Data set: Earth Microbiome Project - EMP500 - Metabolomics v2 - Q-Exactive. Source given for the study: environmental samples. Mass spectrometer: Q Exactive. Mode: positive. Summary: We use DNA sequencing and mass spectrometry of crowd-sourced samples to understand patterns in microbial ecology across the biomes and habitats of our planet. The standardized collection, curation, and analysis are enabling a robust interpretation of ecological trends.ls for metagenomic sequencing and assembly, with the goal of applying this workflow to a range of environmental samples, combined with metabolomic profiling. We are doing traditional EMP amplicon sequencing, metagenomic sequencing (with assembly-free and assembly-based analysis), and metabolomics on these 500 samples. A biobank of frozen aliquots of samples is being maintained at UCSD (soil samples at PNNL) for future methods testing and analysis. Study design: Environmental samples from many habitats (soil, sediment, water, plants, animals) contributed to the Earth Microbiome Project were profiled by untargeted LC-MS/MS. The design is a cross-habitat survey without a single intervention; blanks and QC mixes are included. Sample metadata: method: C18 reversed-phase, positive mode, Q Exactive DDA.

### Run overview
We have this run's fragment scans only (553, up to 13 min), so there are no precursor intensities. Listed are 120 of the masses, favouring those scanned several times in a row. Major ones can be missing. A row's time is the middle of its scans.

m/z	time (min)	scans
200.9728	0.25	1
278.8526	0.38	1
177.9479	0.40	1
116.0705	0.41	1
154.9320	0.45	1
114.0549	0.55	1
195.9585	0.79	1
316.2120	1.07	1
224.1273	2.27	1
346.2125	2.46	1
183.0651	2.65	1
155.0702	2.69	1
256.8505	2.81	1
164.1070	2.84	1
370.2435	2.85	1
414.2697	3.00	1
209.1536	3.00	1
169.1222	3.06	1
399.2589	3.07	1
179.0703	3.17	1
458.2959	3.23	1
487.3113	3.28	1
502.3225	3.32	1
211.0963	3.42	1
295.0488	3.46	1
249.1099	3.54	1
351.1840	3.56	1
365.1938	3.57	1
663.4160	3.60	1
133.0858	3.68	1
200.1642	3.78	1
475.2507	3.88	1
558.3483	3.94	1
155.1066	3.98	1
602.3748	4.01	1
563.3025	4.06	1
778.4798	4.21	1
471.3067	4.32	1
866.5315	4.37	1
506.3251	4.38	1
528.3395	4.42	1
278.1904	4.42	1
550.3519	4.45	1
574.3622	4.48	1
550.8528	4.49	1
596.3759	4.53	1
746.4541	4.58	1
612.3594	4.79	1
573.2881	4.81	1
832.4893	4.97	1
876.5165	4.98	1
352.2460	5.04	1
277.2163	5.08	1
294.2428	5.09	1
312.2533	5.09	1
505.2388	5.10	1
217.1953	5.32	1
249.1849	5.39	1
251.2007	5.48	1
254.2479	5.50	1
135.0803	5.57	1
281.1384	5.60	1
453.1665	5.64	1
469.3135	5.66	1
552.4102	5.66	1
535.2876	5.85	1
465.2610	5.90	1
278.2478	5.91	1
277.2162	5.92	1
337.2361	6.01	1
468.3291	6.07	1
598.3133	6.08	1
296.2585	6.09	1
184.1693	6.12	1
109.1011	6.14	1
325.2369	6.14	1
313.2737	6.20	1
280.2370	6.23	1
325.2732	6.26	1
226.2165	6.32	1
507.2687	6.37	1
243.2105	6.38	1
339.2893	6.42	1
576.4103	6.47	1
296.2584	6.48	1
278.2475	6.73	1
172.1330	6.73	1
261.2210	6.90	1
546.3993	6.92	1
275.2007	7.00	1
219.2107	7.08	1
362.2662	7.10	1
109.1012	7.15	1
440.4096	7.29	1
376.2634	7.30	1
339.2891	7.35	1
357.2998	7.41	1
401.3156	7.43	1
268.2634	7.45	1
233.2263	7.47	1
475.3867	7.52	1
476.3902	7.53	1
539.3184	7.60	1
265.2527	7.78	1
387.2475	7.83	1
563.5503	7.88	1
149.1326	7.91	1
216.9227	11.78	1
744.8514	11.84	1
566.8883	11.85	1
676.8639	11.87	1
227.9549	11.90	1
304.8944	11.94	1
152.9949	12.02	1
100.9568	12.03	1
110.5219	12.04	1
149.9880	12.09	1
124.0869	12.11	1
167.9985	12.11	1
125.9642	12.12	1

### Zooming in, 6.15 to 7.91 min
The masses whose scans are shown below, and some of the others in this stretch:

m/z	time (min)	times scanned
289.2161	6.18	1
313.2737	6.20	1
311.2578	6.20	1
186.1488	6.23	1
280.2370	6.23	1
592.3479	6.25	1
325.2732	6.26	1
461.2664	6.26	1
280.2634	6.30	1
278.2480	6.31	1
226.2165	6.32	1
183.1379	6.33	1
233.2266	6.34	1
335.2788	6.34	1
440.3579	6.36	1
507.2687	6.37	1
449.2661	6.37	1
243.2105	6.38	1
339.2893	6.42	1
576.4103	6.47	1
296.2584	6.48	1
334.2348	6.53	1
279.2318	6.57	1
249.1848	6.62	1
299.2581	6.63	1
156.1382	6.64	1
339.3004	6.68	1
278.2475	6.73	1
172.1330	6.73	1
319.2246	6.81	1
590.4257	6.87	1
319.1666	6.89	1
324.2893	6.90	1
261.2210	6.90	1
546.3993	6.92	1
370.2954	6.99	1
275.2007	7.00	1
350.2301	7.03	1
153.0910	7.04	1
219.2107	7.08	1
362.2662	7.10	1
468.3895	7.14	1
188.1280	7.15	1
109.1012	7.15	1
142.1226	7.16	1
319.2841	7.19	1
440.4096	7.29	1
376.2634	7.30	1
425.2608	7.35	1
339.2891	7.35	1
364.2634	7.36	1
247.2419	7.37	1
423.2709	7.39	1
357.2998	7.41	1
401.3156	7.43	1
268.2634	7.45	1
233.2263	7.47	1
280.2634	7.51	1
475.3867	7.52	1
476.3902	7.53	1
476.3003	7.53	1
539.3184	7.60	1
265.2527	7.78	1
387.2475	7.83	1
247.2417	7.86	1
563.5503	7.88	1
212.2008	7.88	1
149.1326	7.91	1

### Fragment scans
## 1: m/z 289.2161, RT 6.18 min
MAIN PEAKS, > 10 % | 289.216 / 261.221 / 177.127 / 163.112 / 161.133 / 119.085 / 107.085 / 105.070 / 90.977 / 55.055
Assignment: The ion is C19H29O2+.
Peaks: 55.055: C4H7+; 105.070: C8H9+ loss of C11H20O2; 107.085: C8H11+ loss of C11H18O2; 119.085: C9H11+ loss of C10H18O2; 161.133: C12H17+ loss of C7H12O2; 163.112: C11H15O+ loss of C8H14O; 177.127: C12H17O+ loss of C7H12O; 261.221: C18H29O+ loss of CO; 289.216: precursor

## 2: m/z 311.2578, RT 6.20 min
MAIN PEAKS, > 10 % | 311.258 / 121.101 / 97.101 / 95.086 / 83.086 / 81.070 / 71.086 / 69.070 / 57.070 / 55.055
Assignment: Ion C19H35O3+, likely [M+H-H2O]+ of C19H36O4; structure open. Likely class: Glycerolipids.
Peaks: 55.055: C4H7+; 57.070: C4H9+; 69.070: C5H9+; 71.086: C5H11+; 81.070: C6H9+; 83.086: C6H11+; 95.086: C7H11+; 97.101: C7H13+; 121.101: C9H13+ loss of C10H22O3; 311.258: precursor

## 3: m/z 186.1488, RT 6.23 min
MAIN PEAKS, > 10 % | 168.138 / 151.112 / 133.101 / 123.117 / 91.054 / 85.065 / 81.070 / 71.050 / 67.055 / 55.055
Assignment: The ion is C10H20NO2+.
Peaks: 55.055: C4H7+ loss of C6H13NO2; 67.055: C5H7+ loss of C5H13NO2; 71.050: C4H7O+ loss of C6H13NO; 81.070: C6H9+ loss of C4H11NO2; 85.065: C5H9O+ loss of C5H11NO; 91.054: C7H7+; 123.117: C9H15+ loss of CH5NO2; 133.101: C10H13+ loss of 2 H2O + NH3; 151.112: C10H15O+ loss of H2O + NH3; 168.138: C10H18NO+ loss of H2O

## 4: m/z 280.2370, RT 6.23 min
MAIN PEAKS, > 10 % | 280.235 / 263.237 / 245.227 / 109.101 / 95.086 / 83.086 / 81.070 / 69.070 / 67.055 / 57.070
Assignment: Small ions: 109.101 C8H13+, 95.086 C7H11+, 83.086 C6H11+, 81.070 C6H9+, 69.070 C5H9+, 67.055 C5H7+.

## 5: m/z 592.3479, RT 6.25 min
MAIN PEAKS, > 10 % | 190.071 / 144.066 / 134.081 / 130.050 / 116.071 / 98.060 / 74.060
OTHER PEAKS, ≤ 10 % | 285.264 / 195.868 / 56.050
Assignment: Small ions: 144.066 C6H10NO3+, 134.081 C5H12NO3+, 130.050 C5H8NO3+, 116.071 C5H10NO2+, 98.060 C5H8NO+, 74.060 C3H8NO+. Ranked ion formulas (unconfirmed): C32H50NO9+, score 0.85.

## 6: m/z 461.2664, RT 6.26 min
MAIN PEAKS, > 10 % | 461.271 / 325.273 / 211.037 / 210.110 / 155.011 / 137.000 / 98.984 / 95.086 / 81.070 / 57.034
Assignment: Tentative composition C23H42O7P+. Another ion of the same compound would help confirm this.
Peaks: 57.034: C3H5O+; 81.070: C6H9+; 95.086: C7H11+; 98.984: H4O4P+; 137.000: C3H6O4P+; 155.011: C3H8O5P+; 211.037: C6H12O6P+; 325.273: C20H37O3+ loss of C3H5O4P; 461.271: precursor

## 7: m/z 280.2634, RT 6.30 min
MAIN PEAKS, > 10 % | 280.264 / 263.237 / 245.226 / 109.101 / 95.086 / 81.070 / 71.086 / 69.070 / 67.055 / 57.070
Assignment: Tentatively the lipid FA 18:2 amide (C18H33NO, [M+H]+).
Peaks: 57.070: C4H9+; 67.055: C5H7+; 69.070: C5H9+; 71.086: C5H11+; 81.070: C6H9+ loss of C12H25NO; 95.086: C7H11+ loss of C11H23NO; 109.101: C8H13+ loss of C10H21NO; 245.226: C18H29+ loss of H2O + NH3; 263.237: C18H31O+ loss of NH3; 280.264: precursor

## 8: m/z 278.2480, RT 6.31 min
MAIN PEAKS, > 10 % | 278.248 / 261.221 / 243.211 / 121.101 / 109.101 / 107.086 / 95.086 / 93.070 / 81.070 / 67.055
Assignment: Probably FA 18:3 amide, C18H31NO, as [M+H]+.
Peaks: 67.055: C5H7+; 81.070: C6H9+ loss of C12H23NO; 93.070: C7H9+ loss of C11H23NO; 95.086: C7H11+ loss of C11H21NO; 107.086: C8H11+ loss of C10H21NO; 109.101: C8H13+ loss of C10H19NO; 121.101: C9H13+ loss of C9H19NO; 243.211: C18H27+ loss of H2O + NH3; 261.221: C18H29O+ loss of NH3; 278.248: precursor

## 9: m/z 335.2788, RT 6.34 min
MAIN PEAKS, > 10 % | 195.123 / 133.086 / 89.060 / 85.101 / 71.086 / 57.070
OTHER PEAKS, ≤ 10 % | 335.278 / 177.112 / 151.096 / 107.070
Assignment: [M+H]+ of C18H38O5; a weak lead is 2-[2-[2-(2-decoxyethoxy)ethoxy]ethoxy]ethanol, CCCCCCCCCCOCCOCCOCCOCCO or something close to it. Likely class: Organooxygen compounds.
Peaks: 57.070: C4H9+; 71.086: C5H11+; 85.101: C6H13+; 107.070: C4H11O3+; 151.096: C6H15O4+ loss of C12H24O; 195.123: C8H19O5+ loss of C10H20; 335.278: precursor

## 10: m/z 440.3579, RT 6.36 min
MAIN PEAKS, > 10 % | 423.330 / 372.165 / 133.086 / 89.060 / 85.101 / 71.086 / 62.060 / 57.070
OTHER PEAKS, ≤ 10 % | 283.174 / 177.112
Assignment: [M+NH4]+ of C22H46O7; a weak lead is CCCCCCCCCCOCCOCCOCCOCCOCCOCCO or something close to it. Likely class: Organooxygen compounds.
Peaks: 57.070: C4H9+; 71.086: C5H11+; 85.101: C6H13+; 89.060: C4H9O2+; 133.086: C6H13O3+; 177.112: C8H17O4+; 423.330: C22H47O7+ loss of NH3

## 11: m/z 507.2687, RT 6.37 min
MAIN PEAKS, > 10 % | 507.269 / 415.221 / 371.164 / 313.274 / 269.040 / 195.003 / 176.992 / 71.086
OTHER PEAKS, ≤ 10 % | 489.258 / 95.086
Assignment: Probably LPG 16:0, C22H45O9P, as [M+Na]+.
Peaks: 71.086: C5H11+; 95.086: C7H11+; 176.992: C3H7NaO5P+; 195.003: C3H9NaO6P+; 313.274: C19H37O3+ loss of C3H8NaO6P; 415.221: C19H37NaO6P+ loss of C3H8O3; 489.258: C22H43NaO8P+ loss of H2O; 507.269: precursor

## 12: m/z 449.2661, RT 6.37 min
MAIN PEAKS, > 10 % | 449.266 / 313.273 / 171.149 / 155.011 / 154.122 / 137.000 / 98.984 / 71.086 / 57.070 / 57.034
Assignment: Tentative composition C22H42O7P+. Another ion of the same compound would help confirm this.
Peaks: 57.034: C3H5O+; 57.070: C4H9+; 71.086: C5H11+; 98.984: H4O4P+; 137.000: C3H6O4P+; 155.011: C3H8O5P+; 313.273: C19H37O3+ loss of C3H5O4P; 449.266: precursor

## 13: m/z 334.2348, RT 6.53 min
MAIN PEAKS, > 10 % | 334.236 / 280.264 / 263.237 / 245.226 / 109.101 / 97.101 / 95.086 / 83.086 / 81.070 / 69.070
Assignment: The ion is C18H33NNaO3+. Another ion of the same compound would help confirm this.
Peaks: 69.070: C5H9+; 81.070: C6H9+; 83.086: C6H11+; 95.086: C7H11+; 97.101: C7H13+; 109.101: C8H13+; 245.226: C18H29+; 263.237: C18H31O+ loss of H2NNaO2; 334.236: precursor

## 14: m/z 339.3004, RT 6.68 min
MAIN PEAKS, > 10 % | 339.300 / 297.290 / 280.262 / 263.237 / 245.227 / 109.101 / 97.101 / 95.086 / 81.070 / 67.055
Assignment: The ion is C20H39N2O2+.
Peaks: 67.055: C5H7+; 81.070: C6H9+; 95.086: C7H11+; 97.101: C7H13+; 109.101: C8H13+; 245.227: C18H29+; 263.237: C18H31O+ loss of C2H8N2O; 297.290: C18H37N2O+ loss of C2H2O; 339.300: precursor

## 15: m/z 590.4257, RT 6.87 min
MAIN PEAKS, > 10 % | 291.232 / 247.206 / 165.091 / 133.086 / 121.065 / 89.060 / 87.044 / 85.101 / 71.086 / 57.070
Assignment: Ion C31H60NO9+, likely [M+NH4]+ of C31H56O9; structure open. Likely class: Phenol ethers.
Peaks: 57.070: C4H9+; 71.086: C5H11+; 85.101: C6H13+; 87.044: C4H7O2+; 121.065: C8H9O+; 165.091: C10H13O2+; 247.206: C17H27O+; 291.232: C19H31O2+
Structure candidates for C31H56O9 [M+NH4]+, most likely first: CCCCCCCCCc1ccc(OCCOCCOCCOCCOCCOCCOCCOCCO)cc1, p=42%; CCCCCCC(C)(C)c1ccc(OCCOCCOCCOCCOCCOCCOCCOCCO)cc1, p=7%; CCC(C)CCC(CC)c1ccc(OCCOCCOCCOCCOCCOCCOCCOCCO)cc1, p=3%; other, p=48%

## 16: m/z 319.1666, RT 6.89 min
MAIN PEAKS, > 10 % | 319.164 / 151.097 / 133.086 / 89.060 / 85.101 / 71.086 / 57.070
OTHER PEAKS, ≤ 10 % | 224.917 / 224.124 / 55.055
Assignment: The ion is C20H24NaO2+. Likely class: Prenol lipids. Another ion of the same compound would help confirm this.
Peaks: 55.055: C4H7+; 57.070: C4H9+; 71.086: C5H11+; 85.101: C6H13+; 319.164: precursor

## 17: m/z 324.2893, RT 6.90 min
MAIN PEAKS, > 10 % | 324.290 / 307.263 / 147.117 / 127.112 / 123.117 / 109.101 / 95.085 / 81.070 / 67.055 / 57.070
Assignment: The ion is C20H38NO2+.
Peaks: 57.070: C4H9+; 67.055: C5H7+; 81.070: C6H9+; 95.085: C7H11+; 109.101: C8H13+; 123.117: C9H15+; 127.112: C8H15O+ loss of C12H23NO; 147.117: C11H15+; 307.263: C20H35O2+ loss of NH3; 324.290: precursor

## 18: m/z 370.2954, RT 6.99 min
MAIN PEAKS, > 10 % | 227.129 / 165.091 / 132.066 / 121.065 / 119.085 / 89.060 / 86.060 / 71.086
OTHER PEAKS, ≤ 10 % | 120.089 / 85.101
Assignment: Level 3: related to the [M+H]+ ion of Thr-C16:0, CCCCCCCCCCCCCCCC(=O)NC(C(=O)O)C(C)O, with +C (+12.0000 Da). 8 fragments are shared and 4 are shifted. That gives C21H39NO4 ([M+H]+). Treat the relationship as a lead only.
Peaks: 71.086: C5H11+; 85.101: C6H13+; 86.060: C4H8NO+; 121.065: C8H9O+; 132.066: C5H10NO3+

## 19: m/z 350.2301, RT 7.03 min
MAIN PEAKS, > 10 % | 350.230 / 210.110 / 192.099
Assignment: Ion C18H33NNaO4+, likely [M+Na]+ of C18H33NO4; structure open.
Peaks: 192.099: C9H15NNaO2+ loss of C9H18O2; 210.110: C9H17NNaO3+ loss of C9H16O; 350.230: precursor

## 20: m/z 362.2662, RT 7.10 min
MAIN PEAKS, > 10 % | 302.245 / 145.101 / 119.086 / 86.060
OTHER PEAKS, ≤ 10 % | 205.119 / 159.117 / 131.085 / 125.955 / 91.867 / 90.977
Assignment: Tentative composition C20H37NNaO3+. Another ion of the same compound would help confirm this.
Peaks: 86.060: C4H8NO+; 119.086: C9H11+; 131.085: C10H11+; 145.101: C11H13+; 159.117: C12H15+; 205.119: C11H18NaO2+ loss of C9H19NO; 302.245: C18H33NNaO+ loss of C2H4O2

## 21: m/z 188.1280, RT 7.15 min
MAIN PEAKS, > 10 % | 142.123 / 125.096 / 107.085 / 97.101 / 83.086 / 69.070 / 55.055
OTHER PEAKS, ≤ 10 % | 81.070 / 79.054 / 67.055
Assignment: Level 3: related to the [M+H]+ ion of Azelaic acid, O=C(O)CCCCCCCC(=O)O, with +HN -O (-0.9840 Da). (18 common, 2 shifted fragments) Likely C9H17NO3, observed as [M+H]+. Likely change: O replaced by NH (such as acid to amide).
Peaks: 55.055: C4H7+ loss of C5H11NO3; 67.055: C5H7+ loss of C4H11NO3; 69.070: C5H9+ loss of C4H9NO3; 79.054: C6H7+; 81.070: C6H9+ loss of C3H9NO3; 83.086: C6H11+ loss of C3H7NO3; 97.101: C7H13+ loss of C2H5NO3; 107.085: C8H11+; 125.096: C8H13O+ loss of CH5NO2; 142.123: C8H16NO+ loss of CH2O2

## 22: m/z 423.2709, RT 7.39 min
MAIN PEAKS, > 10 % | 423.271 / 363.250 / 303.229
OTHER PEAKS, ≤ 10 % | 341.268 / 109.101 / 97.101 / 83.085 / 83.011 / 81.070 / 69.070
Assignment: Ion C22H40NaO6+, likely [M+Na]+ of C22H40O6; structure open.
Peaks: 69.070: C5H9+; 81.070: C6H9+; 83.011: C2H4NaO2+; 83.085: C6H11+; 97.101: C7H13+; 109.101: C8H13+; 303.229: C18H32NaO2+ loss of C4H8O4; 341.268: C20H37O4+ loss of C2H3NaO2; 363.250: C20H36NaO4+ loss of C2H4O2; 423.271: precursor

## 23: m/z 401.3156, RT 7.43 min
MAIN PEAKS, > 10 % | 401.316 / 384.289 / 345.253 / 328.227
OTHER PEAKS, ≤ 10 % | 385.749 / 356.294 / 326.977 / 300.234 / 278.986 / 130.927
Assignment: Ion C25H41N2O2+, likely [M+H]+ of C25H40N2O2; structure open. Likely class: Steroids and steroid derivatives.
Peaks: 328.227: C21H30NO2+ loss of C4H11N; 345.253: C21H33N2O2+ loss of C4H8; 356.294: C24H38NO+ loss of CH3NO; 384.289: C25H38NO2+ loss of NH3; 401.316: precursor

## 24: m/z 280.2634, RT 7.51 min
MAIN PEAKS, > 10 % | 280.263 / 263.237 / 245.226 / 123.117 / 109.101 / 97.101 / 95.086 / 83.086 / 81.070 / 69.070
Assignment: Tentatively the lipid FA 18:2 amide (C18H33NO, [M+H]+).
Peaks: 69.070: C5H9+; 81.070: C6H9+ loss of C12H25NO; 83.086: C6H11+ loss of C12H23NO; 95.086: C7H11+ loss of C11H23NO; 97.101: C7H13+ loss of C11H21NO; 109.101: C8H13+ loss of C10H21NO; 123.117: C9H15+ loss of C9H19NO; 245.226: C18H29+ loss of H2O + NH3; 263.237: C18H31O+ loss of NH3; 280.263: precursor

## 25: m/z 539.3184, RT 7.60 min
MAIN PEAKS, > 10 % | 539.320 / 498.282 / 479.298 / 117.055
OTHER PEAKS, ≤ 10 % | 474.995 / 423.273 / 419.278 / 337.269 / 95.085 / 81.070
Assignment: Ion C27H48NaO9+, likely [M+Na]+ of C27H48O9; structure open.
Peaks: 81.070: C6H9+; 95.085: C7H11+; 117.055: C5H9O3+; 423.273: C24H39O6+; 479.298: C25H44NaO7+ loss of C2H4O2; 539.320: precursor
Structure candidates for C27H48O9 [M+Na]+, most likely first: CCCCCCCCCCCC(CCCC(CC(=O)OC(CO)COC(C)=O)OC(C)=O)OC(C)=O, p=10%; CCCCCCCCCCC(O)C(O)CCC(OC(C)=O)C1CCC(C(COC(C)=O)OC(C)=O)O1, p=8%; CCCCCCCCCCCCC(CCC(CC(=O)OC(CO)COC(C)=O)OC(C)=O)OC(C)=O (in silico), p=4%; CCCCCCCCCCC(CCCCC(CC(=O)OC(CO)COC(C)=O)OC(C)=O)OC(C)=O (in silico), p=3%; other, p=75%

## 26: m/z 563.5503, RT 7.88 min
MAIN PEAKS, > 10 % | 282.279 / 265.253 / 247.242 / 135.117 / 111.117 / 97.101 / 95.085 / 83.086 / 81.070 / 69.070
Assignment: The ion is C36H71N2O2+. A better scan would help confirm this.
Peaks: 69.070: C5H9+; 81.070: C6H9+; 83.086: C6H11+; 95.085: C7H11+; 97.101: C7H13+; 111.117: C8H15+; 135.117: C10H15+; 247.242: C18H31+; 265.253: C18H33O+; 282.279: C18H36NO+

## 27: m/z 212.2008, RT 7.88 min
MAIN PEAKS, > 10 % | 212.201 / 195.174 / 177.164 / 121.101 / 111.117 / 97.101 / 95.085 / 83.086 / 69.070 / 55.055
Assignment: The ion is C13H26NO+.
Peaks: 55.055: C4H7+ loss of C9H19NO; 69.070: C5H9+ loss of C8H17NO; 83.086: C6H11+ loss of C7H15NO; 95.085: C7H11+ loss of C6H15NO; 97.101: C7H13+ loss of C6H13NO; 111.117: C8H15+ loss of C5H11NO; 177.164: C13H21+ loss of H2O + NH3; 195.174: C13H23O+ loss of NH3; 212.201: precursor

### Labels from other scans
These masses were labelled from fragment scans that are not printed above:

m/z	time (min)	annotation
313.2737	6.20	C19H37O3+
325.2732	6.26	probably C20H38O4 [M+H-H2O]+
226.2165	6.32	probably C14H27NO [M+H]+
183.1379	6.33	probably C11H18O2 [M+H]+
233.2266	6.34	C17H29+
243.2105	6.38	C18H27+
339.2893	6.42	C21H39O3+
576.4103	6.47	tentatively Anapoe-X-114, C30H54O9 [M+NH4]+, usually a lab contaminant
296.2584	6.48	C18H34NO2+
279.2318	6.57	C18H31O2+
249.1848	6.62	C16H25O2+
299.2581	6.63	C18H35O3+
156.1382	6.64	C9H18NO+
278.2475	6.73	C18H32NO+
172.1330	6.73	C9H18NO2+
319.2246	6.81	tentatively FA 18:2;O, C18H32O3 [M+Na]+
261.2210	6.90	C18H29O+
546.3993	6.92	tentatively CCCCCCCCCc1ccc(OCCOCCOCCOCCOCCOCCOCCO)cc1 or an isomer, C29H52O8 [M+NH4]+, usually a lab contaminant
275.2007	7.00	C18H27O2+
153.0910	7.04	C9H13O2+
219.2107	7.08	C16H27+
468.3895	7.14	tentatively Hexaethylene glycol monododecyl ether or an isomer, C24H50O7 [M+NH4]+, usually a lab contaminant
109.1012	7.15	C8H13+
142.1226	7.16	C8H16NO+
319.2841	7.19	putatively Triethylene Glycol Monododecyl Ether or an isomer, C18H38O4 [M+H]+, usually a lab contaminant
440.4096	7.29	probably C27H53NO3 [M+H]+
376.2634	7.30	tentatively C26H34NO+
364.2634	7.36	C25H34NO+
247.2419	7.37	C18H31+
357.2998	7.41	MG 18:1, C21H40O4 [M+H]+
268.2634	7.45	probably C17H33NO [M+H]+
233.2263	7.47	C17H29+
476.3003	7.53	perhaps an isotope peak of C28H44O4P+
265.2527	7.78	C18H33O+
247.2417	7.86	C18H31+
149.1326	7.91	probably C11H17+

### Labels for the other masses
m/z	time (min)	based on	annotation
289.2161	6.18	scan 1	C19H29O2+
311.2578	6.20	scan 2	probably C19H36O4 [M+H-H2O]+
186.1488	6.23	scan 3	C10H20NO2+
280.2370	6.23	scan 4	unassigned
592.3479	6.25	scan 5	unassigned
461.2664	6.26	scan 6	tentatively C23H42O7P+
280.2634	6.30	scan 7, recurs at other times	tentatively FA 18:2 amide, C18H33NO [M+H]+ (perhaps background, or a peak's tail)
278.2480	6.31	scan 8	likely FA 18:3 amide, C18H31NO [M+H]+
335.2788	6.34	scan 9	tentatively 2-[2-[2-(2-decoxyethoxy)ethoxy]ethoxy]ethanol or an isomer, C18H38O5 [M+H]+, usually a lab contaminant
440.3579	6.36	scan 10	tentatively CCCCCCCCCCOCCOCCOCCOCCOCCOCCO or an isomer, C22H46O7 [M+NH4]+, usually a lab contaminant
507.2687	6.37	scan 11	likely LPG 16:0, C22H45O9P [M+Na]+
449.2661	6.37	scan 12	tentatively C22H42O7P+
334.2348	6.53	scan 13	probably C18H33NNaO3+
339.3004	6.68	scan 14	C20H39N2O2+
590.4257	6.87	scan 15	probably C31H56O9 [M+NH4]+
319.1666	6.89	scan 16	probably C20H24NaO2+
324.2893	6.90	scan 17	C20H38NO2+
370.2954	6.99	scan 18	probably C21H39NO4 [M+H]+
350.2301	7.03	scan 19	probably C18H33NO4 [M+Na]+
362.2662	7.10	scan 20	tentatively C20H37NNaO3+
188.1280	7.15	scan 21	probably C9H17NO3 [M+H]+
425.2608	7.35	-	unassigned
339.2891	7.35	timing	probably [M+H-H2O]+ of the molecule that gives 357.2998 (MG 18:1)
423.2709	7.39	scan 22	probably C22H40O6 [M+Na]+
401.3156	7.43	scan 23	probably C25H40N2O2 [M+H]+
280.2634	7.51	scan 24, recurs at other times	tentatively FA 18:2 amide, C18H33NO [M+H]+ (perhaps background, or a peak's tail)
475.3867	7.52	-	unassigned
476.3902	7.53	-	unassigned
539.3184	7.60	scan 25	probably C27H48O9 [M+Na]+
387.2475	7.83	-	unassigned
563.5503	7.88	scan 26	probably C36H71N2O2+
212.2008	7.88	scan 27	C13H26NO+

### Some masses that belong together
- At 7.41 min, 2 masses probably come from one molecule, MG 18:1 (C21H40O4): 357.2998 [M+H]+ and 339.2891 [M+H-H2O]+.